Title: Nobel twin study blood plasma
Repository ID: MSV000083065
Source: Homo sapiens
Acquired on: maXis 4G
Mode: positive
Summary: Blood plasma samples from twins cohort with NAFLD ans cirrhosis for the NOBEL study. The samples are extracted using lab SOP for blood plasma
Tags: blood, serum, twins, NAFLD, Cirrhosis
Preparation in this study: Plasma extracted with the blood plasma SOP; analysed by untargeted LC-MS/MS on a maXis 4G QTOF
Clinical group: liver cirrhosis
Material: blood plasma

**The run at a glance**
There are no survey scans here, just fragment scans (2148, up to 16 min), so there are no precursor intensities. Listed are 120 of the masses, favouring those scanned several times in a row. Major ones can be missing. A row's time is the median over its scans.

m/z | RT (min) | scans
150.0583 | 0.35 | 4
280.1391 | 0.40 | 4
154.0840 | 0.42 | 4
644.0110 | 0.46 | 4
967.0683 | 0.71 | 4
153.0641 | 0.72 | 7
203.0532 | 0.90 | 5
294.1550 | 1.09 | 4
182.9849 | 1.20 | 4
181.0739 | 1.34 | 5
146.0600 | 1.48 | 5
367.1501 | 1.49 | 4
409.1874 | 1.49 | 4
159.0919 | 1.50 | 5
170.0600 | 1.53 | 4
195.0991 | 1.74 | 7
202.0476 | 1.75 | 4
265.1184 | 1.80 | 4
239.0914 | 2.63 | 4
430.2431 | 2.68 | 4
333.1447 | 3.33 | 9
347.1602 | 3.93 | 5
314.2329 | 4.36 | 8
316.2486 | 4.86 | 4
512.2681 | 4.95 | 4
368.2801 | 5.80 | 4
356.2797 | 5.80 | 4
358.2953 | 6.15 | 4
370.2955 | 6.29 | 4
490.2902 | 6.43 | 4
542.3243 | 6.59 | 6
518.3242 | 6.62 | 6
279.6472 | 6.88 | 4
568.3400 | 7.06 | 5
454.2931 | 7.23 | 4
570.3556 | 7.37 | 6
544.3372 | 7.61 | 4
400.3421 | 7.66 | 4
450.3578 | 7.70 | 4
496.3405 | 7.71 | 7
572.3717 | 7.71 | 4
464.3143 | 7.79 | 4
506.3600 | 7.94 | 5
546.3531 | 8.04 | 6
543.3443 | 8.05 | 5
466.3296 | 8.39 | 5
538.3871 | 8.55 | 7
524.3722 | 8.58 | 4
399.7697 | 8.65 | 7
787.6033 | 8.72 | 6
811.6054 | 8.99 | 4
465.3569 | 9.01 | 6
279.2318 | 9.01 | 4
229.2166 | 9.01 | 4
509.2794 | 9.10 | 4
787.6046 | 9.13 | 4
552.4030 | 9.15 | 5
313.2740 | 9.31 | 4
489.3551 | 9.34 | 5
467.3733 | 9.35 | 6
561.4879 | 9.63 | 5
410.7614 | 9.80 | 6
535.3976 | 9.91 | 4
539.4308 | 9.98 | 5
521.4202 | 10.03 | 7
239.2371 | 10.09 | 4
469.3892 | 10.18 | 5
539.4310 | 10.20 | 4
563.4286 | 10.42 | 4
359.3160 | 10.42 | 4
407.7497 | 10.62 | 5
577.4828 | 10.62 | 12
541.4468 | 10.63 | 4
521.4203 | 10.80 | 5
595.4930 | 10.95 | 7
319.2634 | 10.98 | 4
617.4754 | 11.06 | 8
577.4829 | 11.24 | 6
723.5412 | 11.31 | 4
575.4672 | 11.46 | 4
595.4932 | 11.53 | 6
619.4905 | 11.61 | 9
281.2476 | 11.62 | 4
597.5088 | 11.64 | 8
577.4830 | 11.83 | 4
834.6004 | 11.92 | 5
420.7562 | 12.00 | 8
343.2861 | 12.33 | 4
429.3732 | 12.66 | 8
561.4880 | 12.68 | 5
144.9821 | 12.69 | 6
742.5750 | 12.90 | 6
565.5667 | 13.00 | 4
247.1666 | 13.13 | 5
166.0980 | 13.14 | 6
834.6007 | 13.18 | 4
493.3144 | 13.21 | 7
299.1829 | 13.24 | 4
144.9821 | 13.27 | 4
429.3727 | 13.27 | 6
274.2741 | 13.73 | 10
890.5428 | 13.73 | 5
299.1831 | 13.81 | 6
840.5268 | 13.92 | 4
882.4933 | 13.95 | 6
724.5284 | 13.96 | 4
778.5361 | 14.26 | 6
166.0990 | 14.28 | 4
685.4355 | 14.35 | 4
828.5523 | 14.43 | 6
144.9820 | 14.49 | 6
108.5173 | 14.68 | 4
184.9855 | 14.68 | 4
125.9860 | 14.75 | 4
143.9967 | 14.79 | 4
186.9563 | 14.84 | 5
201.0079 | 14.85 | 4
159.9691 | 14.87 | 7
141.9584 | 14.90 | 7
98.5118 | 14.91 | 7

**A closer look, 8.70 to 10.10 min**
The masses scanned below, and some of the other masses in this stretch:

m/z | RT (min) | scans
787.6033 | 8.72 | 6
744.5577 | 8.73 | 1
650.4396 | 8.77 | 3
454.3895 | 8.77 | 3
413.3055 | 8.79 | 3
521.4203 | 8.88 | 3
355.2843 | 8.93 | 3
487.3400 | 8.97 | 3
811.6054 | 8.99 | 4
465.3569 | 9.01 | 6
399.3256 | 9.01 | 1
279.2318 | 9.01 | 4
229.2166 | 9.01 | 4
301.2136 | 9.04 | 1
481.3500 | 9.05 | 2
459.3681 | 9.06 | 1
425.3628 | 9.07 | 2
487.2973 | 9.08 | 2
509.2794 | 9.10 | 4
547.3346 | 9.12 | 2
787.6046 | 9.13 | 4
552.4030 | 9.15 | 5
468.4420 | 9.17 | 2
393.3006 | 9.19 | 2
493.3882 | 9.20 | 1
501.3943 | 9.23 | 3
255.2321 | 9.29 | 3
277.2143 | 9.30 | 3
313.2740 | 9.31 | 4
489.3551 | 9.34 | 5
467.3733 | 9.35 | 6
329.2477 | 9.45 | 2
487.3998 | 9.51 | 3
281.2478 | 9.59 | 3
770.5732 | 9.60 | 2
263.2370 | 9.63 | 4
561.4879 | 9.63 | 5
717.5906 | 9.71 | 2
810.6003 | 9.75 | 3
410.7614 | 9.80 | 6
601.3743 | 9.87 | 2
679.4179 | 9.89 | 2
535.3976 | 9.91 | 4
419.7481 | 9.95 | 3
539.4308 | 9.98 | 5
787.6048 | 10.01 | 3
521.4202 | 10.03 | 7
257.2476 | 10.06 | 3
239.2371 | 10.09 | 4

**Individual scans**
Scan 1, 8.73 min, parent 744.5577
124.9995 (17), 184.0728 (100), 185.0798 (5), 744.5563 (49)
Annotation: Ion C41H79NO8P+, likely [M+H]+ of C41H78NO8P; structure open. Likely class: Glycerophospholipids.
Assigned peaks:
  744.5563: C41H79NO8P+ (precursor)
  185.0798: C9H13O4+
  184.0728: C5H15NO4P+
  124.9995: C2H6O4P+

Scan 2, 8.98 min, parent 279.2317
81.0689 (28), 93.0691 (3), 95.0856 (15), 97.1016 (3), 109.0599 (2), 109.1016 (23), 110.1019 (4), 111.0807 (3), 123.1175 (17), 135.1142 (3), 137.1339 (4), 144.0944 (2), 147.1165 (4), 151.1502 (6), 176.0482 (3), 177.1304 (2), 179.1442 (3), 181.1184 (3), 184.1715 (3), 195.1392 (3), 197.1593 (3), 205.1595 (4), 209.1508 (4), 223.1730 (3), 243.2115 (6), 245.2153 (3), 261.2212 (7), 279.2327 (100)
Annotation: The ion is C18H31O2+. Likely class: Fatty Acyls.
Assigned peaks:
  279.2327: C18H31O2+ (precursor)
  261.2212: C18H29O+
  147.1165: C11H15+
  123.1175: C9H15+
  111.0807: C7H11O+
  109.1016: C8H13+
  97.1016: C7H13+
  95.0856: C7H11+
  93.0691: C7H9+
  81.0689: C6H9+

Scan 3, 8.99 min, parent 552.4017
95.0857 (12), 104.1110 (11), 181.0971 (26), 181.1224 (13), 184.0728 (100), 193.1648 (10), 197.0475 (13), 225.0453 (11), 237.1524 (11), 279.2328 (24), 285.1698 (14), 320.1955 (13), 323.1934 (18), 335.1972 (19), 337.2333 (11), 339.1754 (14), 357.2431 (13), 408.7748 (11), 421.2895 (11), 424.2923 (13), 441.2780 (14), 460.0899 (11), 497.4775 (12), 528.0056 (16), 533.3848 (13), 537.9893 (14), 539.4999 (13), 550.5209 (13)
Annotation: Tentative composition C28H59NO7P+.

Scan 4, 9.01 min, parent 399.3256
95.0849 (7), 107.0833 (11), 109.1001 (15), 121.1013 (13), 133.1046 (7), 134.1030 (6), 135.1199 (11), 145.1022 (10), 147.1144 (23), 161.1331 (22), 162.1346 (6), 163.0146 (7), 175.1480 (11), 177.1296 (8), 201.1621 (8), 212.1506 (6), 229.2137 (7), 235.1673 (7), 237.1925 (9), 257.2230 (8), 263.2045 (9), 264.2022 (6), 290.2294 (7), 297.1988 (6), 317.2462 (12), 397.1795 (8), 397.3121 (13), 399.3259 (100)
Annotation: The ion is C27H43O2+.

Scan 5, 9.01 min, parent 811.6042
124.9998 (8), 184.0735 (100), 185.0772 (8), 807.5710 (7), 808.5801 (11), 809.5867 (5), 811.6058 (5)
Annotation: [M+H]+ of PC 38:4, C46H84NO8P. What was isolated is the M+1 isotope of that ion.

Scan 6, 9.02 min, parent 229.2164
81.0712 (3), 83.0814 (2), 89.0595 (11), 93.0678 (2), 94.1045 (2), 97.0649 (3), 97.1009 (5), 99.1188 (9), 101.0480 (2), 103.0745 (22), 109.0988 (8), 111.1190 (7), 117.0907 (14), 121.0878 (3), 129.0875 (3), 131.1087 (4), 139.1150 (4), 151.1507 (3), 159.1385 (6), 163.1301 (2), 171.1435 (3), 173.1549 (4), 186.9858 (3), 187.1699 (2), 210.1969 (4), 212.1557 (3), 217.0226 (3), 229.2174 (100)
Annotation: Ion C14H29O2+, likely [M+H]+ of C14H28O2; structure open.
Assigned peaks:
  229.2174: C14H29O2+ (precursor)
  187.1699: C11H23O2+
  159.1385: C9H19O2+
  117.0907: C6H13O2+
  103.0745: C5H11O2+
  97.1009: C7H13+
  97.0649: C6H9O+
Chance of each structure for C14H28O2 [M+H]+:
  Methyl tridecanoate, CCCCCCCCCCCCC(=O)OC 0.39
  Ethyl dodecanoate, CCCCCCCCCCCC(=O)OCC 0.09
  Dodecyl acetate, CCCCCCCCCCCCOC(C)=O 0.07
  none of these 0.45

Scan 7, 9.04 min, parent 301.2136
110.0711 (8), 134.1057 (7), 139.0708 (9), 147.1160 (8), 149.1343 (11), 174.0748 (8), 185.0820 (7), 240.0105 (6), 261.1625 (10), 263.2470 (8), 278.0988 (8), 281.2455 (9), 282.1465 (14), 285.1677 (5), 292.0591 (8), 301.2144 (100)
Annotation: The ion is C18H30NaO2+. This ion alone may not settle the call.

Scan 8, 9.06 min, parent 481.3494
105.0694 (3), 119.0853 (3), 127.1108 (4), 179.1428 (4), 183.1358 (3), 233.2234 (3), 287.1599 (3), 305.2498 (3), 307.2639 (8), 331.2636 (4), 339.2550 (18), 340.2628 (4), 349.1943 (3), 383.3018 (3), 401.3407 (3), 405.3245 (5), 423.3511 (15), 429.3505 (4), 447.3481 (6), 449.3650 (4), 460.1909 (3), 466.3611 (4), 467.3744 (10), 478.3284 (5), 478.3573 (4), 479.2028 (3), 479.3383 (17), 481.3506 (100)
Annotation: Tentative composition C26H50NaO6+. A better scan would help confirm this.

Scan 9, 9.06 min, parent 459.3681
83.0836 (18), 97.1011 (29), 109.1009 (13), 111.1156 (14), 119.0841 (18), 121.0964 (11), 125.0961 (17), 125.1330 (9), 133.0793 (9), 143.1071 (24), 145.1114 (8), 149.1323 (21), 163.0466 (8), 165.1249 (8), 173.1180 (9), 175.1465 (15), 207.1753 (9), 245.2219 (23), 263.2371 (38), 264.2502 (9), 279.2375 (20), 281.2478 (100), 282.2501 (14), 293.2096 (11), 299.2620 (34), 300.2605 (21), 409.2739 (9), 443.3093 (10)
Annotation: Tentative composition C26H51O6+.

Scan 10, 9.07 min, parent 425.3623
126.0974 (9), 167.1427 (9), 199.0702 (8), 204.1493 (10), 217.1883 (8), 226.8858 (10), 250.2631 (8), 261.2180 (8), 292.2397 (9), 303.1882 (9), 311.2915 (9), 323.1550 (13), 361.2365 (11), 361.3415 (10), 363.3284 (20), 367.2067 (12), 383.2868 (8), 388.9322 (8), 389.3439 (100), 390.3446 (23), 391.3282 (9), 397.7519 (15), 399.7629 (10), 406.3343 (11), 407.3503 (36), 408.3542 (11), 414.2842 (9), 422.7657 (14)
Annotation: Tentative composition C26H49O4+.

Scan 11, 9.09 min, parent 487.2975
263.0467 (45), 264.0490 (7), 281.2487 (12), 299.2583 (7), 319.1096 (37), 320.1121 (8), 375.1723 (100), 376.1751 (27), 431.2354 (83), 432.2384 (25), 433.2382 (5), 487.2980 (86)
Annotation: Tentatively CC(C)(C)c1cc2c(c(C(C)(C)C)c1)OP(=O)(O)Oc1c(cc(C(C)(C)C)cc1C(C)(C)C)C2 (C29H43O4P, [M+H]+). Likely class: Organic phosphoric acids and derivatives.
Assigned peaks:
  487.2980: C29H44O4P+ (precursor)
  431.2354: C25H36O4P+
  375.1723: C21H28O4P+
  319.1096: C17H20O4P+
  263.0467: C13H12O4P+
Chance of each structure for C29H43O4P [M+H]+:
  CC(C)(C)c1cc2c(c(C(C)(C)C)c1)OP(=O)(O)Oc1c(cc(C(C)(C)C)cc1C(C)(C)C)C2 0.55
  COP1(=O)Oc2c(cc(C(C)(C)C)cc2C(C)(C)C)-c2cc(C(C)(C)C)cc(C(C)(C)C)c2O1 0.03
  CC(C)(C)c1cc(C(C)(C)C)c2cc1Cc1cc(c(C(C)(C)C)cc1C(C)(C)C)OP(=O)(O)O2 0.03
  none of these 0.39

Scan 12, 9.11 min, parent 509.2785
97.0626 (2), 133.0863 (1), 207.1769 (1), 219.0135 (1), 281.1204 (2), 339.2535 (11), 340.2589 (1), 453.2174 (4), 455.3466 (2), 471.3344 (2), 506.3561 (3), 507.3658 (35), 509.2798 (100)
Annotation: Comes out with scan 11, and together they fit one molecule, C29H43O4P, as [M+H]+ there and [M+Na]+ here. The ion is then C29H43NaO4P+.

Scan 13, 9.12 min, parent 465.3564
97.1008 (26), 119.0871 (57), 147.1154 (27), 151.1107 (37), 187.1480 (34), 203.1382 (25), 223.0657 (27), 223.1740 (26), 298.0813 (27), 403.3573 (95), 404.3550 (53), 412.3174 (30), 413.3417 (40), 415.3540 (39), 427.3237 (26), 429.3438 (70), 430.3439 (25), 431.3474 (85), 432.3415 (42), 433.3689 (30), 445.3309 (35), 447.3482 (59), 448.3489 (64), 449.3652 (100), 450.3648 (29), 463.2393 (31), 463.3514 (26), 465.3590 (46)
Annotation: Tentative composition C28H49O5+. A better scan would help confirm this.

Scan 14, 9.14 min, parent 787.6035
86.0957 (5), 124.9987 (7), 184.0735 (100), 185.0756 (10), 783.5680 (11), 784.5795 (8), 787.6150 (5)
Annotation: The ion is C44H85NO8P+. Likely class: Glycerophospholipids. What was isolated is the M+1 isotope of that ion.

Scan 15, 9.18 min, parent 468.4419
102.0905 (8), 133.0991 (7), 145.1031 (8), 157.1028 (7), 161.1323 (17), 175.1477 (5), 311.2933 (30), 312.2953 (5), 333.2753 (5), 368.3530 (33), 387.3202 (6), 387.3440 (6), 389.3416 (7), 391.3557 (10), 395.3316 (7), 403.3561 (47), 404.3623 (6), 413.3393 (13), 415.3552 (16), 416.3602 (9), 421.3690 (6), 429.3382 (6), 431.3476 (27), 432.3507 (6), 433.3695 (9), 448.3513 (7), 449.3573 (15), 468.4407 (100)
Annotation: Tentative composition C29H58NO3+. A better scan would help confirm this.

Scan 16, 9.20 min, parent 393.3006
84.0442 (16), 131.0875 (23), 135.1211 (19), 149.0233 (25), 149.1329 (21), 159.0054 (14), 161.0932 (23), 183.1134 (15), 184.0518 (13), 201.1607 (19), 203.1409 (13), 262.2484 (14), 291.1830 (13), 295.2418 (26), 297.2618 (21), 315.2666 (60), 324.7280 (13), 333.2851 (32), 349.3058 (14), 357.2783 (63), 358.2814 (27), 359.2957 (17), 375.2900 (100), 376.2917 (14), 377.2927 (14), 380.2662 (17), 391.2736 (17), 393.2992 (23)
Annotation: Ion C24H41O4+, likely [M+H]+ of C24H40O4; structure open. Some main peaks are unassigned, so the spectrum may be mixed.

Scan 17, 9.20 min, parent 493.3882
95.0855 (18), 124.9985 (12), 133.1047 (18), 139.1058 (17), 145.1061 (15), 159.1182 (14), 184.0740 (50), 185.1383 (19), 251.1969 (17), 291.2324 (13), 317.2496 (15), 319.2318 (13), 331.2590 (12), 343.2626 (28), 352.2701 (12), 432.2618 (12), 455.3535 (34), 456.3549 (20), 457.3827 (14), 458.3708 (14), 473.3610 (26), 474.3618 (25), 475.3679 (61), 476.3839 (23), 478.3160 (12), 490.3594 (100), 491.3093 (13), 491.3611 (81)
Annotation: By mass alone: 95.0855 C7H11+.

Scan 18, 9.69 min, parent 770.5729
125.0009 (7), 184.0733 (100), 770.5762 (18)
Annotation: Precursor ion composition C43H81NO8P+; no structure assigned.
Assigned peaks:
  770.5762: C43H81NO8P+ (precursor)
  184.0733: C5H15NO4P+

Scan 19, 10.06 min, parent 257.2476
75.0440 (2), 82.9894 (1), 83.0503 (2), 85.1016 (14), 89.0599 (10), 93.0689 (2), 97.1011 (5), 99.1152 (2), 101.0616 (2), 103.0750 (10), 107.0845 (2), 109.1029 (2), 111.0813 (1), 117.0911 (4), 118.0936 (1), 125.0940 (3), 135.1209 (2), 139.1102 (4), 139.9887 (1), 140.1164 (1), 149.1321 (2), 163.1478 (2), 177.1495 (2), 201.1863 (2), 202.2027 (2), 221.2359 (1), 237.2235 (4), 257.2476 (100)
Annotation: The ion is C16H33O2+.
Assigned peaks:
  257.2476: C16H33O2+ (precursor)
  117.0911: C6H13O2+
  111.0813: C7H11O+
  107.0845: C8H11+
  103.0750: C5H11O2+
  97.1011: C7H13+
  93.0689: C7H9+
  85.1016: C6H13+
  75.0440: C3H7O2+
Chance of each structure for C16H32O2 [M+H]+:
  Methyl pentadecanoate, CCCCCCCCCCCCCCC(=O)OC 0.25
  Tetradecyl acetate, CCCCCCCCCCCCCCOC(C)=O 0.06
  Ethyl myristate, CCCCCCCCCCCCCC(=O)OCC 0.04
  9,13-dimethyltetradecanoic acid, CC(C)CCCC(C)CCCCCCCC(=O)O 0.03
  none of these 0.62

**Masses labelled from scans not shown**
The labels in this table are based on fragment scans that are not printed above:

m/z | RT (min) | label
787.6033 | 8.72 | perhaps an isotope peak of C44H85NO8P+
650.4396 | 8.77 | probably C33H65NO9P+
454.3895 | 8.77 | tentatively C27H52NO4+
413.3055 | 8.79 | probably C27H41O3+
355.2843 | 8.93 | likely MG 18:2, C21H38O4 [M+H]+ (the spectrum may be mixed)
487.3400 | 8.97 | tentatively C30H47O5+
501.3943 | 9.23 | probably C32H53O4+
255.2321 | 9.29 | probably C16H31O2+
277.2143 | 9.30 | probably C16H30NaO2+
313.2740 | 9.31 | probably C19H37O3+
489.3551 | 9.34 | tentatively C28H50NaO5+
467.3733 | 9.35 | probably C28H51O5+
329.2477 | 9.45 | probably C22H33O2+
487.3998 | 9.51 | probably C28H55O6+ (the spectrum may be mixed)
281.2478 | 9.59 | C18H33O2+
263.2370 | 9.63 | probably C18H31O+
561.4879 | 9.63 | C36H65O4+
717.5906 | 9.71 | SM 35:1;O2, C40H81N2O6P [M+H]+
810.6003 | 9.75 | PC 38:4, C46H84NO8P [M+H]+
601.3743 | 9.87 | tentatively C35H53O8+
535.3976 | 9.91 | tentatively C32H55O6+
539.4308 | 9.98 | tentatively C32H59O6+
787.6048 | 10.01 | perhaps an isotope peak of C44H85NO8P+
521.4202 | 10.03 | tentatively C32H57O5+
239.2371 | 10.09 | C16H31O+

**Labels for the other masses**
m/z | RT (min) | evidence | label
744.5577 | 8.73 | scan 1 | probably C41H78NO8P [M+H]+
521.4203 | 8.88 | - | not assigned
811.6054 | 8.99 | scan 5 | perhaps an isotope peak of C46H85NO8P+
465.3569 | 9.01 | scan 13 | tentatively C28H49O5+
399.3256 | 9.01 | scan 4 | probably C27H43O2+
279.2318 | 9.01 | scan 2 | C18H31O2+
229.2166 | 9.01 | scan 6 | probably C14H28O2 [M+H]+
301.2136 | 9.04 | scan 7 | probably C18H30NaO2+
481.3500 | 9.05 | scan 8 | tentatively C26H50NaO6+
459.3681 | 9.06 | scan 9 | tentatively C26H51O6+
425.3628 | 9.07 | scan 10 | tentatively C26H49O4+
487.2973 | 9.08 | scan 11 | tentatively CC(C)(C)c1cc2c(c(C(C)(C)C)c1)OP(=O)(O)Oc1c(cc(C(C)(C)C)cc1C(C)(C)C)C2, C29H43O4P [M+H]+, usually a lab contaminant
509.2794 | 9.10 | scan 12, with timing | probably [M+Na]+ of the molecule that gives 487.2973 (C29H43O4P), usually a lab contaminant
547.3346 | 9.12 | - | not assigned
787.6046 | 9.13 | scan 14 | perhaps an isotope peak of C44H85NO8P+
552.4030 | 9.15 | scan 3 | tentatively C28H59NO7P+
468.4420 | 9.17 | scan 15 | tentatively C29H58NO3+
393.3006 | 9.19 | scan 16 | probably C24H40O4 [M+H]+ (the spectrum may be mixed)
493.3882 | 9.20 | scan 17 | not assigned
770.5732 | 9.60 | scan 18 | C43H81NO8P+
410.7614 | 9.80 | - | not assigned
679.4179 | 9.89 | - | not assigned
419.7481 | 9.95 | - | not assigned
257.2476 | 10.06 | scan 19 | C16H33O2+

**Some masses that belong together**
- At 9.08 min, 2 masses probably come from one molecule, tentatively CC(C)(C)c1cc2c(c(C(C)(C)C)c1)OP(=O)(O)Oc1c(cc(C(C)(C)C)cc1C(C)(C)C)C2 (C29H43O4P), usually a lab contaminant: 487.2973 [M+H]+ and 509.2794 [M+Na]+.